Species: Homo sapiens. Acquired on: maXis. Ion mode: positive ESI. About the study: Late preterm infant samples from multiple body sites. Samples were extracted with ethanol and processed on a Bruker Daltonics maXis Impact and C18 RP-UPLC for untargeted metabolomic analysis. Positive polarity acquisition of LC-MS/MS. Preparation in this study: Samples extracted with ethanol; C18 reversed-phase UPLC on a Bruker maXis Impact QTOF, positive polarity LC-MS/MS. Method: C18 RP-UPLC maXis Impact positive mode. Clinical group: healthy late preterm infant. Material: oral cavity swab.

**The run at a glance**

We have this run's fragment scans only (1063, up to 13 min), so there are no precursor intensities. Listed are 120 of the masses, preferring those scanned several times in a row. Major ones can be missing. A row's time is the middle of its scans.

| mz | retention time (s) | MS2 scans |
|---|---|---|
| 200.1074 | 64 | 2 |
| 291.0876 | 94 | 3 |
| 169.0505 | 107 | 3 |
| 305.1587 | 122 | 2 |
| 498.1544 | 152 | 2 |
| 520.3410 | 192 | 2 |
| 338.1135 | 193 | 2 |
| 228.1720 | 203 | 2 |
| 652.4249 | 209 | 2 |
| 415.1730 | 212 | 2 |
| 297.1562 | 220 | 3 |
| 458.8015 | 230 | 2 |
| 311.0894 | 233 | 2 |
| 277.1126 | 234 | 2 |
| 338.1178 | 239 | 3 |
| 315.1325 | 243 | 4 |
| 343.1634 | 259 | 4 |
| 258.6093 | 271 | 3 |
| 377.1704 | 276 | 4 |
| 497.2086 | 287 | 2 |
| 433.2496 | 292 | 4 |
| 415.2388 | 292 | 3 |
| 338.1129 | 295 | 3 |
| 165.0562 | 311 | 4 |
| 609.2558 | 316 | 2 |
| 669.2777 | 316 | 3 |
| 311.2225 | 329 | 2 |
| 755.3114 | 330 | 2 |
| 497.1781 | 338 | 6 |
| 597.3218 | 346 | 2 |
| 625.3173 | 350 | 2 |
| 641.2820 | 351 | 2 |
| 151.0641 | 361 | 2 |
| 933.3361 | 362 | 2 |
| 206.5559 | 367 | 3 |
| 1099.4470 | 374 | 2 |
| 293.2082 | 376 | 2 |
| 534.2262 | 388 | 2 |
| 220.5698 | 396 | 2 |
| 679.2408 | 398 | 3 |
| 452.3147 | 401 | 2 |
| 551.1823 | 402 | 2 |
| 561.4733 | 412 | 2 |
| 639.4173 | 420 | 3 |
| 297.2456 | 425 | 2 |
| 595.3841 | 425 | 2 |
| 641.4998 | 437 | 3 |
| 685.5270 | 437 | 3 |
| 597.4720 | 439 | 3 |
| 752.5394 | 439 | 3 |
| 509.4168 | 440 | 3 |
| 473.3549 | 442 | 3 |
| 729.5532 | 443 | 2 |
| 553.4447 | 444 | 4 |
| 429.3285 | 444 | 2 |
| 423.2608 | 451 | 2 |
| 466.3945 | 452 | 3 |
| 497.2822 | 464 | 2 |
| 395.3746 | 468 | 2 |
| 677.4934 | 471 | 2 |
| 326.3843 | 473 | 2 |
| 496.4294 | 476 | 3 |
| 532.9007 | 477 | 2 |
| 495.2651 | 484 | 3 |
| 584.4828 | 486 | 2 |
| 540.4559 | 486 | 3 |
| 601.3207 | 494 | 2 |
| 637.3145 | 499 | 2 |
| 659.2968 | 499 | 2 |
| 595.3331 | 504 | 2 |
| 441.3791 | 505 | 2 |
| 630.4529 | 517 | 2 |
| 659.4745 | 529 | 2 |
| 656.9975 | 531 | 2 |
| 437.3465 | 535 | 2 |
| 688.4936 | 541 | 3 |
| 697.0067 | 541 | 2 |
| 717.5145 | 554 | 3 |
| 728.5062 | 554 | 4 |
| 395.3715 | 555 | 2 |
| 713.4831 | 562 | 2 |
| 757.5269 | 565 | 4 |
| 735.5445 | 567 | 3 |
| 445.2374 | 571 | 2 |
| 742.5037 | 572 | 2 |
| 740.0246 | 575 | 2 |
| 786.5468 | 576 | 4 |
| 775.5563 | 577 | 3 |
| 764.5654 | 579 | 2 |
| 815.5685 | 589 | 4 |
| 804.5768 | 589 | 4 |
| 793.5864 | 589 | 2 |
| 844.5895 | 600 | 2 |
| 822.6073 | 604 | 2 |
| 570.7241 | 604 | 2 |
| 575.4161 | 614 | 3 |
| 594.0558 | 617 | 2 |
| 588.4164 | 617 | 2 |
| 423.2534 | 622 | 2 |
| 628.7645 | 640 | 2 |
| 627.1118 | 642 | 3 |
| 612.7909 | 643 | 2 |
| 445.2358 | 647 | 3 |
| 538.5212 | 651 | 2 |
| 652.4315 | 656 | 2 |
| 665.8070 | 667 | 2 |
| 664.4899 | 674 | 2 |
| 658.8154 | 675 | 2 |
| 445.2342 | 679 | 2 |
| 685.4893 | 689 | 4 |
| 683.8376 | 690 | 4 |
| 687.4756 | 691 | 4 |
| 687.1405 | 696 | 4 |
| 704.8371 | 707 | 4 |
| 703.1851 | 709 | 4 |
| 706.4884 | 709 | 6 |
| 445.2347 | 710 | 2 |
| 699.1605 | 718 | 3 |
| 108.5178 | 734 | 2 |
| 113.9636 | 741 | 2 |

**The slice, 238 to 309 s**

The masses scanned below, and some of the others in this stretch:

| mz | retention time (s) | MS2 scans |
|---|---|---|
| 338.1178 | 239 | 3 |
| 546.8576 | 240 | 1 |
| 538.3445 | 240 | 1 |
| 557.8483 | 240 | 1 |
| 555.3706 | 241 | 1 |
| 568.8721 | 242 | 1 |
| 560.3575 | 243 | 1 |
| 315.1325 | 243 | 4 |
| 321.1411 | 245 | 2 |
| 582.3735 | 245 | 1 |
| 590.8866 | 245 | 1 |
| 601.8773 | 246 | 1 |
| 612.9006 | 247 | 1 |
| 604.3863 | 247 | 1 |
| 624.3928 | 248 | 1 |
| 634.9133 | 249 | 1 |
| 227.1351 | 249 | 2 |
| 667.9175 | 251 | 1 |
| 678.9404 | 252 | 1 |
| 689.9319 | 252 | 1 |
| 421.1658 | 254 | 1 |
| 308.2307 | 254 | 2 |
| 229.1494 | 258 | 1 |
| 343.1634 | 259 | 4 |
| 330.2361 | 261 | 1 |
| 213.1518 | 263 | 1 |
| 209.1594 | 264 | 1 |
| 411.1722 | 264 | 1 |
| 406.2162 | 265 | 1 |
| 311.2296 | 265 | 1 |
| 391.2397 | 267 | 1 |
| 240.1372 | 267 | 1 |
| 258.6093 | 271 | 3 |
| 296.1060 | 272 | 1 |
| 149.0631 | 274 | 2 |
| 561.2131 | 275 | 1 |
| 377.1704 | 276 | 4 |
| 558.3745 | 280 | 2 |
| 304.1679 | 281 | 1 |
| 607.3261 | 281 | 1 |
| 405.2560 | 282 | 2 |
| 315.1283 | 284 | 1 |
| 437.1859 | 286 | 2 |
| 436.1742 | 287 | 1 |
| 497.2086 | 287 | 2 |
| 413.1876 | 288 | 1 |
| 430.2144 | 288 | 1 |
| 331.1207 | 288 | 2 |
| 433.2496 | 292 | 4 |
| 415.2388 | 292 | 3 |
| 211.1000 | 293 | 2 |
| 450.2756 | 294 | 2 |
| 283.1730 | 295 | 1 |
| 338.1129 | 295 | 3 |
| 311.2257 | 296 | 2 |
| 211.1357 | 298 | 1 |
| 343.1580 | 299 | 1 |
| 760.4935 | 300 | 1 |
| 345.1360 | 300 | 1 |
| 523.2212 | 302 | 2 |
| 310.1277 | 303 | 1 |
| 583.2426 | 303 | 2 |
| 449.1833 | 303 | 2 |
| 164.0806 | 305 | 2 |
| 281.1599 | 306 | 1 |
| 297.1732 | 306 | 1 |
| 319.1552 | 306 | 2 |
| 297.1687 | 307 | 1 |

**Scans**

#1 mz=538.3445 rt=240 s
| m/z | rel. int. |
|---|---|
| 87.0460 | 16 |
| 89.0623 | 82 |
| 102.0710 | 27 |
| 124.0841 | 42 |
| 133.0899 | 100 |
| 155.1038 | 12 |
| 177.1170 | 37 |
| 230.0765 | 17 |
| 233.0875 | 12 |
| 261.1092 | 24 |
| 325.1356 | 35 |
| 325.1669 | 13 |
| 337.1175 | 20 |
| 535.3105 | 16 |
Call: Small ions: 87.0460 C4H7O2+. Formula: undetermined. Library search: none.

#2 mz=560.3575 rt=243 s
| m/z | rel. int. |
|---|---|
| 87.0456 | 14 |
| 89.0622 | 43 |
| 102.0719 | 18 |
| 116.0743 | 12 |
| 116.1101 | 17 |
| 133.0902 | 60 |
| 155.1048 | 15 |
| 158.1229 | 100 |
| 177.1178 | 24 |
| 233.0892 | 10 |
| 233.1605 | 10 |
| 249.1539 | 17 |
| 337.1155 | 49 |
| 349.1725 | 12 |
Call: Small ions: 87.0456 C4H7O2+. Formula: undetermined. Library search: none.

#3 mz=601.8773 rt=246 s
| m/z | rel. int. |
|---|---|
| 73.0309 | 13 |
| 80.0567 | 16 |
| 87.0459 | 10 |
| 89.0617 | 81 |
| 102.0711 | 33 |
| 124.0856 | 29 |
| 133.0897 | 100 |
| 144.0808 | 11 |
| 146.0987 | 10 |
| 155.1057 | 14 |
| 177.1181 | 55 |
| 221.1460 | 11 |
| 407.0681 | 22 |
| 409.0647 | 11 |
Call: Small ions: 89.0617 C4H9O2+, 87.0459 C4H7O2+. Possible markers: 89.0617 (polyethylene glycol unit). Formula: undetermined. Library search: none.

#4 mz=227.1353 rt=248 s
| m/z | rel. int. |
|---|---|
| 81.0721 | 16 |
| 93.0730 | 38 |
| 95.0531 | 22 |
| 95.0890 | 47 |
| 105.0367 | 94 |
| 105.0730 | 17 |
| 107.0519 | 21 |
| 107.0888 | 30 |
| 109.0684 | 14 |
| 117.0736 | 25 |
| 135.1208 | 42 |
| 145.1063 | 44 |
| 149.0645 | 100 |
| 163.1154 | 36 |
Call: Formula: undetermined. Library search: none.

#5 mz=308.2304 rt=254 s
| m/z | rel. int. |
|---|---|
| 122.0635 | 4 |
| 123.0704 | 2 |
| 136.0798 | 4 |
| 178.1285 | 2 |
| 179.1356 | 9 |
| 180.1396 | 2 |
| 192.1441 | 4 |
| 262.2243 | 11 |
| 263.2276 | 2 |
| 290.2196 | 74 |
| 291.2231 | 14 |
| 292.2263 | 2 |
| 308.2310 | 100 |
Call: Precursor loses H2O to 290.2196, CH2O2 to 262.2243. Formula: undetermined. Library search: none.

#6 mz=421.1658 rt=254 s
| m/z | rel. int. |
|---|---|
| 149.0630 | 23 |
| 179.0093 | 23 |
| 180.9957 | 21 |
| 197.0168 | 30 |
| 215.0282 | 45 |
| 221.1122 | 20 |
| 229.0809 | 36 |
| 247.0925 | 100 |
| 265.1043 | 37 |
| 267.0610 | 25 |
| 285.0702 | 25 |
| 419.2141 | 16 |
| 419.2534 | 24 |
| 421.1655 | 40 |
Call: Formula: undetermined. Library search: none.

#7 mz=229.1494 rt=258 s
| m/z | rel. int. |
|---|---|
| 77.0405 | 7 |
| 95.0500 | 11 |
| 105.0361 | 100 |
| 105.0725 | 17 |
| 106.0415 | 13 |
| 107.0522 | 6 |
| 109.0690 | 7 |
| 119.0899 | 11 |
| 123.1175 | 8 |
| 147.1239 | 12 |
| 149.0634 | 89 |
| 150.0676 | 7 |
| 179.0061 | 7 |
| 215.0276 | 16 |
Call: Formula: undetermined. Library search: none.

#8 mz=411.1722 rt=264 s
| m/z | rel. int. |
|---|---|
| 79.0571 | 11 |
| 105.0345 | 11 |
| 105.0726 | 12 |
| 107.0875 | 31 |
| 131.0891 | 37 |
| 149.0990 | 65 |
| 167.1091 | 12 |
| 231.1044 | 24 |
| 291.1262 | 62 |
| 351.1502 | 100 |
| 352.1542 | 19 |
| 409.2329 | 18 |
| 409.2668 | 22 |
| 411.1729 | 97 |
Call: Precursor loses C2H4O2 to 351.1502. Small ions: 107.0875 C8H11+. Formula: undetermined. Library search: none.

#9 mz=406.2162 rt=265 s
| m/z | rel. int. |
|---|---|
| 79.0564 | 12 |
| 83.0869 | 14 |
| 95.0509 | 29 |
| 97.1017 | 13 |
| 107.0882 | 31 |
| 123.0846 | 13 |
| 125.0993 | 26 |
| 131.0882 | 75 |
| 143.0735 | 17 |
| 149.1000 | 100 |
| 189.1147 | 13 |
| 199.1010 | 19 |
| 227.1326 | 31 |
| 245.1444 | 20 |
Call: Small ions: 97.1017 C7H13+, 83.0869 C6H11+, 79.0564 C6H7+. Formula: undetermined. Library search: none.

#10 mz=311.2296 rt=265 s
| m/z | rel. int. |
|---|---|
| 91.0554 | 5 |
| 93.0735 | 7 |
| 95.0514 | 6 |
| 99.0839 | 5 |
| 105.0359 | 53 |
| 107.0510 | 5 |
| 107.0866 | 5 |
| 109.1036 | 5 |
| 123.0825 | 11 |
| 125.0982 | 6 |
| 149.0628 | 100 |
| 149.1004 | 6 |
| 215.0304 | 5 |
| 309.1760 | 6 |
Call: Small ions: 107.0866 C8H11+, 95.0514 C6H7O+. Formula: undetermined. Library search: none.

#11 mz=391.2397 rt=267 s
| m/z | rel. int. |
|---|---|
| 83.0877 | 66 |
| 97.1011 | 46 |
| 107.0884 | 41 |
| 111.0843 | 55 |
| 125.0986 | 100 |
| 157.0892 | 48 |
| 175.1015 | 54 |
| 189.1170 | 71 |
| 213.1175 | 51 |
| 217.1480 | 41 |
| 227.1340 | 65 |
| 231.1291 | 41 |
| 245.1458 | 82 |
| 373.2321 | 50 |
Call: Precursor loses H2O to 373.2321. Small ions: 97.1011 C7H13+, 83.0877 C6H11+. Formula: undetermined. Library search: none.

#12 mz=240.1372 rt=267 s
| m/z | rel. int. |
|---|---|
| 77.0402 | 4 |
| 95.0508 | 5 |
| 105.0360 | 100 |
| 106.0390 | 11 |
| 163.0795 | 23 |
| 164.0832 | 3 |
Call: Ranked ion formulas (unconfirmed): C8H22N3O3S+ 0.31. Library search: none.

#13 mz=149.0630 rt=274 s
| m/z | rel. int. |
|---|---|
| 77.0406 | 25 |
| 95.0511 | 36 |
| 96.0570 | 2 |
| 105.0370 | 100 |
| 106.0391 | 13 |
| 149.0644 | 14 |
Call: Small ions: 95.0511 C6H7O+. Ranked ion formulas (unconfirmed): C6H13O2S+ 0.54. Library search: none.

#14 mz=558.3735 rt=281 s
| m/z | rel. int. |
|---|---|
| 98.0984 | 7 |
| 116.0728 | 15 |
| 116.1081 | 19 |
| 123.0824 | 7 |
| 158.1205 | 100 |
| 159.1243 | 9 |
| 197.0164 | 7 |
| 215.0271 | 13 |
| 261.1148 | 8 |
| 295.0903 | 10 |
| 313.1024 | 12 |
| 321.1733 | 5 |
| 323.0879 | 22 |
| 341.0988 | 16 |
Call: Small ions: 116.0728 C5H10NO2+, 98.0984 C6H12N+. Formula: undetermined. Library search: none.

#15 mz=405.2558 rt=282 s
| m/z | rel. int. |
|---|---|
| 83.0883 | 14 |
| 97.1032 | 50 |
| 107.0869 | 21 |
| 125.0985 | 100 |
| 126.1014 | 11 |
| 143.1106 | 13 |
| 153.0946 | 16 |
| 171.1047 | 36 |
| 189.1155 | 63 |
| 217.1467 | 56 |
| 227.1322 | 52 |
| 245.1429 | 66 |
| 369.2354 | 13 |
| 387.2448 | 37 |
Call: Precursor loses H2O to 387.2448, 2 H2O to 369.2354. Small ions: 107.0869 C8H11+, 97.1032 C7H13+. Formula: undetermined. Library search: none.

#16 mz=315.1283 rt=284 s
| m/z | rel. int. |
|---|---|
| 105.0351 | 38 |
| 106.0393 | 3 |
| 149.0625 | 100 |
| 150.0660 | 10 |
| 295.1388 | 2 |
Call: Ranked ion formulas (unconfirmed): C16H19N4OS+ 0.39. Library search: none.

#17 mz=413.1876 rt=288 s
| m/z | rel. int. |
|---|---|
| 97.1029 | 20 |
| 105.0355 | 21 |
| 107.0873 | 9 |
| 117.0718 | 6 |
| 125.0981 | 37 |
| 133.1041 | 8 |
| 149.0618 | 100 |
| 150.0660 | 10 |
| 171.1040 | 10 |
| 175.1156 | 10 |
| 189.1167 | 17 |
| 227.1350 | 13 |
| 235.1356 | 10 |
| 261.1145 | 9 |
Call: Small ions: 125.0981 C8H13O+, 107.0873 C8H11+, 97.1029 C7H13+. Formula: undetermined. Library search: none.

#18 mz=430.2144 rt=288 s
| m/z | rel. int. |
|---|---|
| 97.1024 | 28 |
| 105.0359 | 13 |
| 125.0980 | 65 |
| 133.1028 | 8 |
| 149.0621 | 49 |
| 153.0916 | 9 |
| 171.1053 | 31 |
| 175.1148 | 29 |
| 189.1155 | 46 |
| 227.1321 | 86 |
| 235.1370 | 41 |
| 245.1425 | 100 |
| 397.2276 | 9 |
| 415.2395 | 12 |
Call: Precursor loses C8H13NO5 to 227.1321. Small ions: 97.1024 C7H13+. Formula: undetermined. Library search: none.

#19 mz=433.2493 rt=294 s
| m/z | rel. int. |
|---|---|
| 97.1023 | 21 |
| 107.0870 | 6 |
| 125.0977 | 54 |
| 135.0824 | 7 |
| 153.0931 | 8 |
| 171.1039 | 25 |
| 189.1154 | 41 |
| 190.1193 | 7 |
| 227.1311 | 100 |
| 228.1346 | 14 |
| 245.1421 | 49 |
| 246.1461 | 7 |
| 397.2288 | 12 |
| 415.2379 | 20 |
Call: Precursor loses H2O to 415.2379, 2 H2O to 397.2288. Best ion formula, uncertain: C21H37O9+.

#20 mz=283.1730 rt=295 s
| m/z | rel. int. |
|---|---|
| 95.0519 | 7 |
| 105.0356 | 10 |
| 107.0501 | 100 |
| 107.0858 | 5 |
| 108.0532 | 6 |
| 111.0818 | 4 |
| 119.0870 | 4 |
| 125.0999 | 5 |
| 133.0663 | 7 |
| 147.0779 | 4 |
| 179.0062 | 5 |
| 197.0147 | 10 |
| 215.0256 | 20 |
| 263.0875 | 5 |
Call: Best ion formula, uncertain: C19H23O2+. A better scan would help confirm this.

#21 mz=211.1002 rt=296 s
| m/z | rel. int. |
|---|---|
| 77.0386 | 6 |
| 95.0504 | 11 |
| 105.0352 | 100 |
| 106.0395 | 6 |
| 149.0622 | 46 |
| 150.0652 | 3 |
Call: Ranked ion formulas (unconfirmed): C8H19O4S+ 0.30. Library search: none.

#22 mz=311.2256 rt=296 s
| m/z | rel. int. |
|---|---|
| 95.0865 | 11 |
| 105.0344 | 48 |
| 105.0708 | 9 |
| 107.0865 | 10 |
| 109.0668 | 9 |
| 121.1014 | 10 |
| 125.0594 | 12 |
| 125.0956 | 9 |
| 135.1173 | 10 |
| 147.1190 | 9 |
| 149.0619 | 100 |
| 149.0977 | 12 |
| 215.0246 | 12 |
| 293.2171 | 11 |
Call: Precursor loses H2O to 293.2171. Composition C18H31O4+; not identified further. A better scan would help confirm this.

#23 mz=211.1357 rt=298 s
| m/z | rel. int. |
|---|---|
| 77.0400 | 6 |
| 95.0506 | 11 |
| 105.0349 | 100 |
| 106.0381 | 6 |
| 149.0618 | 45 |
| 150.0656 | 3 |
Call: Ion C12H19O3+, likely [M+H]+ of C12H18O3; structure open. A better scan would help confirm this.

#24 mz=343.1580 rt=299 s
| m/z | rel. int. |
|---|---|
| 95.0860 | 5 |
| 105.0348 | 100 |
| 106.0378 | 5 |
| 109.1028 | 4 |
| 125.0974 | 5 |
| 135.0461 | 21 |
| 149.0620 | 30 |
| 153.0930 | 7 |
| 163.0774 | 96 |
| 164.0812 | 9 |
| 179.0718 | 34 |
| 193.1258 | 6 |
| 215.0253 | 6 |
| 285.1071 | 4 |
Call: [M+H]+ of C20H22O5; a weak lead is Di(propylene glycol) dibenzoate, CC(COCC(C)OC(=O)c1ccccc1)OC(=O)c1ccccc1 or something close to it. A better scan would help confirm this.
Chance of each structure for C20H22O5 [M+H]+: Di(propylene glycol) dibenzoate, CC(COCC(C)OC(=O)c1ccccc1)OC(=O)c1ccccc1, p=40% | 3-(2-benzoyloxypropoxy)propyl benzoate, CC(COCCCOC(=O)c1ccccc1)OC(=O)c1ccccc1, p=3% | 2-(2-benzoyloxypropoxy)propyl benzoate, CC(COC(=O)c1ccccc1)OCC(C)OC(=O)c1ccccc1, p=3% | none of these, p=54%

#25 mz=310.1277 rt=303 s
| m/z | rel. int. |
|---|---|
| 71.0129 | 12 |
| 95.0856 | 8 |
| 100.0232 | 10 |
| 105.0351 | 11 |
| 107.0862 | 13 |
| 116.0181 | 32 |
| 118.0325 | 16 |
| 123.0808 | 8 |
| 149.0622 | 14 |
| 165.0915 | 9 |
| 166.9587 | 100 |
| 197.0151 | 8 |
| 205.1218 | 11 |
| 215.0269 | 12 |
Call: Small ions: 71.0129 C3H3O2+. Formula: undetermined. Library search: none.

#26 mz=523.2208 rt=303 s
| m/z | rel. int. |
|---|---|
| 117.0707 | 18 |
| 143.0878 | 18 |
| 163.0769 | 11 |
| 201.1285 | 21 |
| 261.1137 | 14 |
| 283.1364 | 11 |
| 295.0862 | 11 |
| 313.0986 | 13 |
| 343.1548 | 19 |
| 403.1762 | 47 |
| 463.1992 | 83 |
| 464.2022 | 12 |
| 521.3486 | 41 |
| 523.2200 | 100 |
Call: Precursor loses C2H4O2 to 463.1992, C6H12O6 to 343.1548. Best ion formula, uncertain: C24H36NaO11+. A better scan would help confirm this.

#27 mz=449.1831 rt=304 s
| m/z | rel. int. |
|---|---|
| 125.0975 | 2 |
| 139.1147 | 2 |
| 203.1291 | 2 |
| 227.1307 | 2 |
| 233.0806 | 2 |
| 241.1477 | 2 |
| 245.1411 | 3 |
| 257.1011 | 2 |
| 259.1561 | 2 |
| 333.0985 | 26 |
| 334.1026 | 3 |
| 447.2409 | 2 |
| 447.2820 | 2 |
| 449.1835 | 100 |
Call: Best ion formula, uncertain: C21H30NaO9+. A better scan would help confirm this.

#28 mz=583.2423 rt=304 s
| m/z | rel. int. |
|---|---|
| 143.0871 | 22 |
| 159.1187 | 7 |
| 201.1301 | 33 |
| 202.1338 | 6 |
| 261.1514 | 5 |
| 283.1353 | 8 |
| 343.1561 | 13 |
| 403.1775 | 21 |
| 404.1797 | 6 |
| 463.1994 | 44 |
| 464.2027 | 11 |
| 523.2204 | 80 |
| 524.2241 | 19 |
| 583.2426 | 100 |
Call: Precursor loses C2H4O2 to 523.2204, C6H12O6 to 403.1775. Best ion formula, uncertain: C28H39O13+. A better scan would help confirm this.

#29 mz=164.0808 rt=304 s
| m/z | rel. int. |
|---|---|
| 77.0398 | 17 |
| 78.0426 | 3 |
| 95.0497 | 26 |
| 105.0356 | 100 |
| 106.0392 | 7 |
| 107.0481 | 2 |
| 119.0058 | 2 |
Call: Best ion formula, uncertain: C10H11O2+. What was isolated is the M+1 isotope of that ion.

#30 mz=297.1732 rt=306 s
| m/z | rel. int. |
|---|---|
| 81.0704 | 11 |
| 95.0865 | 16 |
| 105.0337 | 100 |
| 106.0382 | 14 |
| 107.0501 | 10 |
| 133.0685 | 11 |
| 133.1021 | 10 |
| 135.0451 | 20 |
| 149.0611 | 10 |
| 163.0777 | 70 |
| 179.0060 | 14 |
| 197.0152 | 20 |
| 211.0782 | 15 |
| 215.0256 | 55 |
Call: Best ion formula, uncertain: C16H25O5+. This ion alone may not settle the call.

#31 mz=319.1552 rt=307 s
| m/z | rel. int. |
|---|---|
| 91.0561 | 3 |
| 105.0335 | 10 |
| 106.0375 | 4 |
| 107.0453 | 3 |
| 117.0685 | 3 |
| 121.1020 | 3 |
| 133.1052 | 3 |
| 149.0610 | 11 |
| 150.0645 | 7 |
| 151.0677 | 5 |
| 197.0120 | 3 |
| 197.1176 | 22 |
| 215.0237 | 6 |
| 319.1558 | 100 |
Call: Ion C16H24NaO5+, likely [M+Na]+ of C16H24O5; structure open. A better scan would help confirm this.
Chance of each structure for C16H24O5 [M+Na]+: 2-[2-(2-propoxyethoxy)ethoxy]ethyl benzoate, CCCOCCOCCOCCOC(=O)c1ccccc1 (in silico), p=11% | 2-[2-(2-propan-2-yloxyethoxy)ethoxy]ethyl benzoate, CC(C)OCCOCCOCCOC(=O)c1ccccc1, p=10% | none of these, p=79%

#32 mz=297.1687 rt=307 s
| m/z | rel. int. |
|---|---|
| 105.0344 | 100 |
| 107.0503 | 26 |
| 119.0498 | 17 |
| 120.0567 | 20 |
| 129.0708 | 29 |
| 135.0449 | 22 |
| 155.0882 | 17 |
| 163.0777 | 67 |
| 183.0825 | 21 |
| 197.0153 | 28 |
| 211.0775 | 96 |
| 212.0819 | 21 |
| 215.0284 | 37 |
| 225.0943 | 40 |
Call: Best ion formula, uncertain: C16H25O5+. This ion alone may not settle the call.

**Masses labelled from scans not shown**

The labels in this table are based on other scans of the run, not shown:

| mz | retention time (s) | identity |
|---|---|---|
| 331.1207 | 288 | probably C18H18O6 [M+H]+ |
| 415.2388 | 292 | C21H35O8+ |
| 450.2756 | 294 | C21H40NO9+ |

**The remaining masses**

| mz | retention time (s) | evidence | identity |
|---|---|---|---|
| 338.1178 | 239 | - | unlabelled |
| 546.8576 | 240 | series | probably an ethoxylated polymer, one of a series with steps of C2H4O |
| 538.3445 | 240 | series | probably an ethoxylated polymer, one of a series with steps of C2H4O |
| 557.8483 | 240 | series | probably an ethoxylated polymer, one of a series with steps of C2H4O |
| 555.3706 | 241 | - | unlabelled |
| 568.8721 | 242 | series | probably an ethoxylated polymer, one of a series with steps of C2H4O |
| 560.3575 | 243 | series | probably an ethoxylated polymer, one of a series with steps of C2H4O |
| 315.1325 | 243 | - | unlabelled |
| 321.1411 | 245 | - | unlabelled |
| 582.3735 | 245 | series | probably an ethoxylated polymer, one of a series with steps of C2H4O |
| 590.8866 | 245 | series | probably an ethoxylated polymer, one of a series with steps of C2H4O |
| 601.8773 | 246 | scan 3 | unlabelled |
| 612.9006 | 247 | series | probably an ethoxylated polymer, one of a series with steps of C2H4O |
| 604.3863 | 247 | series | probably an ethoxylated polymer, one of a series with steps of C2H4O |
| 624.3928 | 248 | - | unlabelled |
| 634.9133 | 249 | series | probably an ethoxylated polymer, one of a series with steps of C2H4O |
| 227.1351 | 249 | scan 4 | unlabelled |
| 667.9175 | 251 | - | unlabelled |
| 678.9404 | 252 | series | probably an ethoxylated polymer, one of a series with steps of C2H4O |
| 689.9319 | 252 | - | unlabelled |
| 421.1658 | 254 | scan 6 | unlabelled |
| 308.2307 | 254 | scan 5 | unlabelled |
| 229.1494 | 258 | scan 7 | unlabelled |
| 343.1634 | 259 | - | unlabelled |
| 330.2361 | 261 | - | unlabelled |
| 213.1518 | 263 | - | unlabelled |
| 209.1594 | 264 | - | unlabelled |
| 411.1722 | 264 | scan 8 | unlabelled |
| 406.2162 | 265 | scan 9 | unlabelled |
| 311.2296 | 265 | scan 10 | unlabelled |
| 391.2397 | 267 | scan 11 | unlabelled |
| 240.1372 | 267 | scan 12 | unlabelled |
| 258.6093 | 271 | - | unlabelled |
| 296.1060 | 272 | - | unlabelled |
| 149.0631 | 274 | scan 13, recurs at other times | unlabelled (perhaps background, or a peak's tail) |
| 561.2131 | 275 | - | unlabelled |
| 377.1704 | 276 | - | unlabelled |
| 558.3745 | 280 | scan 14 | unlabelled |
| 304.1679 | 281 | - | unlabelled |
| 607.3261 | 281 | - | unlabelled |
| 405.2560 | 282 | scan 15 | unlabelled |
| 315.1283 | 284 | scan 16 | unlabelled |
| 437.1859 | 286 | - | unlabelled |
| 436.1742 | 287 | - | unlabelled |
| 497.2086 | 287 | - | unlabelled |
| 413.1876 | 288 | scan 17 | unlabelled |
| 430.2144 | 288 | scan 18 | unlabelled |
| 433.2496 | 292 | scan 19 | tentatively C21H37O9+ |
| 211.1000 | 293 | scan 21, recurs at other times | unlabelled (perhaps background, or a peak's tail) |
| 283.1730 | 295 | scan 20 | tentatively C19H23O2+ |
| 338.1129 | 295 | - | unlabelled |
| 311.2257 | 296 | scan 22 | probably C18H31O4+ |
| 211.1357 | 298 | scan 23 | probably C12H18O3 [M+H]+ |
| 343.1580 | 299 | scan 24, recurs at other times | tentatively Di(propylene glycol) dibenzoate or an isomer, C20H22O5 [M+H]+, usually a lab contaminant (perhaps background, or a peak's tail) |
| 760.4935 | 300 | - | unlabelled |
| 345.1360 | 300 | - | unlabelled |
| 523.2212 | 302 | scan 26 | tentatively C24H36NaO11+ |
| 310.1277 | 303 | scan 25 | unlabelled |
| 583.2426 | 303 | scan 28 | tentatively C28H39O13+ |
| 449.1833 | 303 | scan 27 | tentatively C21H30NaO9+ |
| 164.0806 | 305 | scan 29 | perhaps an isotope peak of C10H11O2+ |
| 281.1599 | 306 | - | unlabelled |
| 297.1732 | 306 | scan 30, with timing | probably [M+H]+ of the molecule that gives 319.1552 (C16H24O5) |
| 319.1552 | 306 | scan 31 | probably C16H24O5 [M+Na]+ |
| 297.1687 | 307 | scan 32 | tentatively C16H25O5+ |

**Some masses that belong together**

- At 306 s, 2 masses probably come from one molecule, C16H24O5: 319.1552 [M+Na]+ and 297.1732 [M+H]+.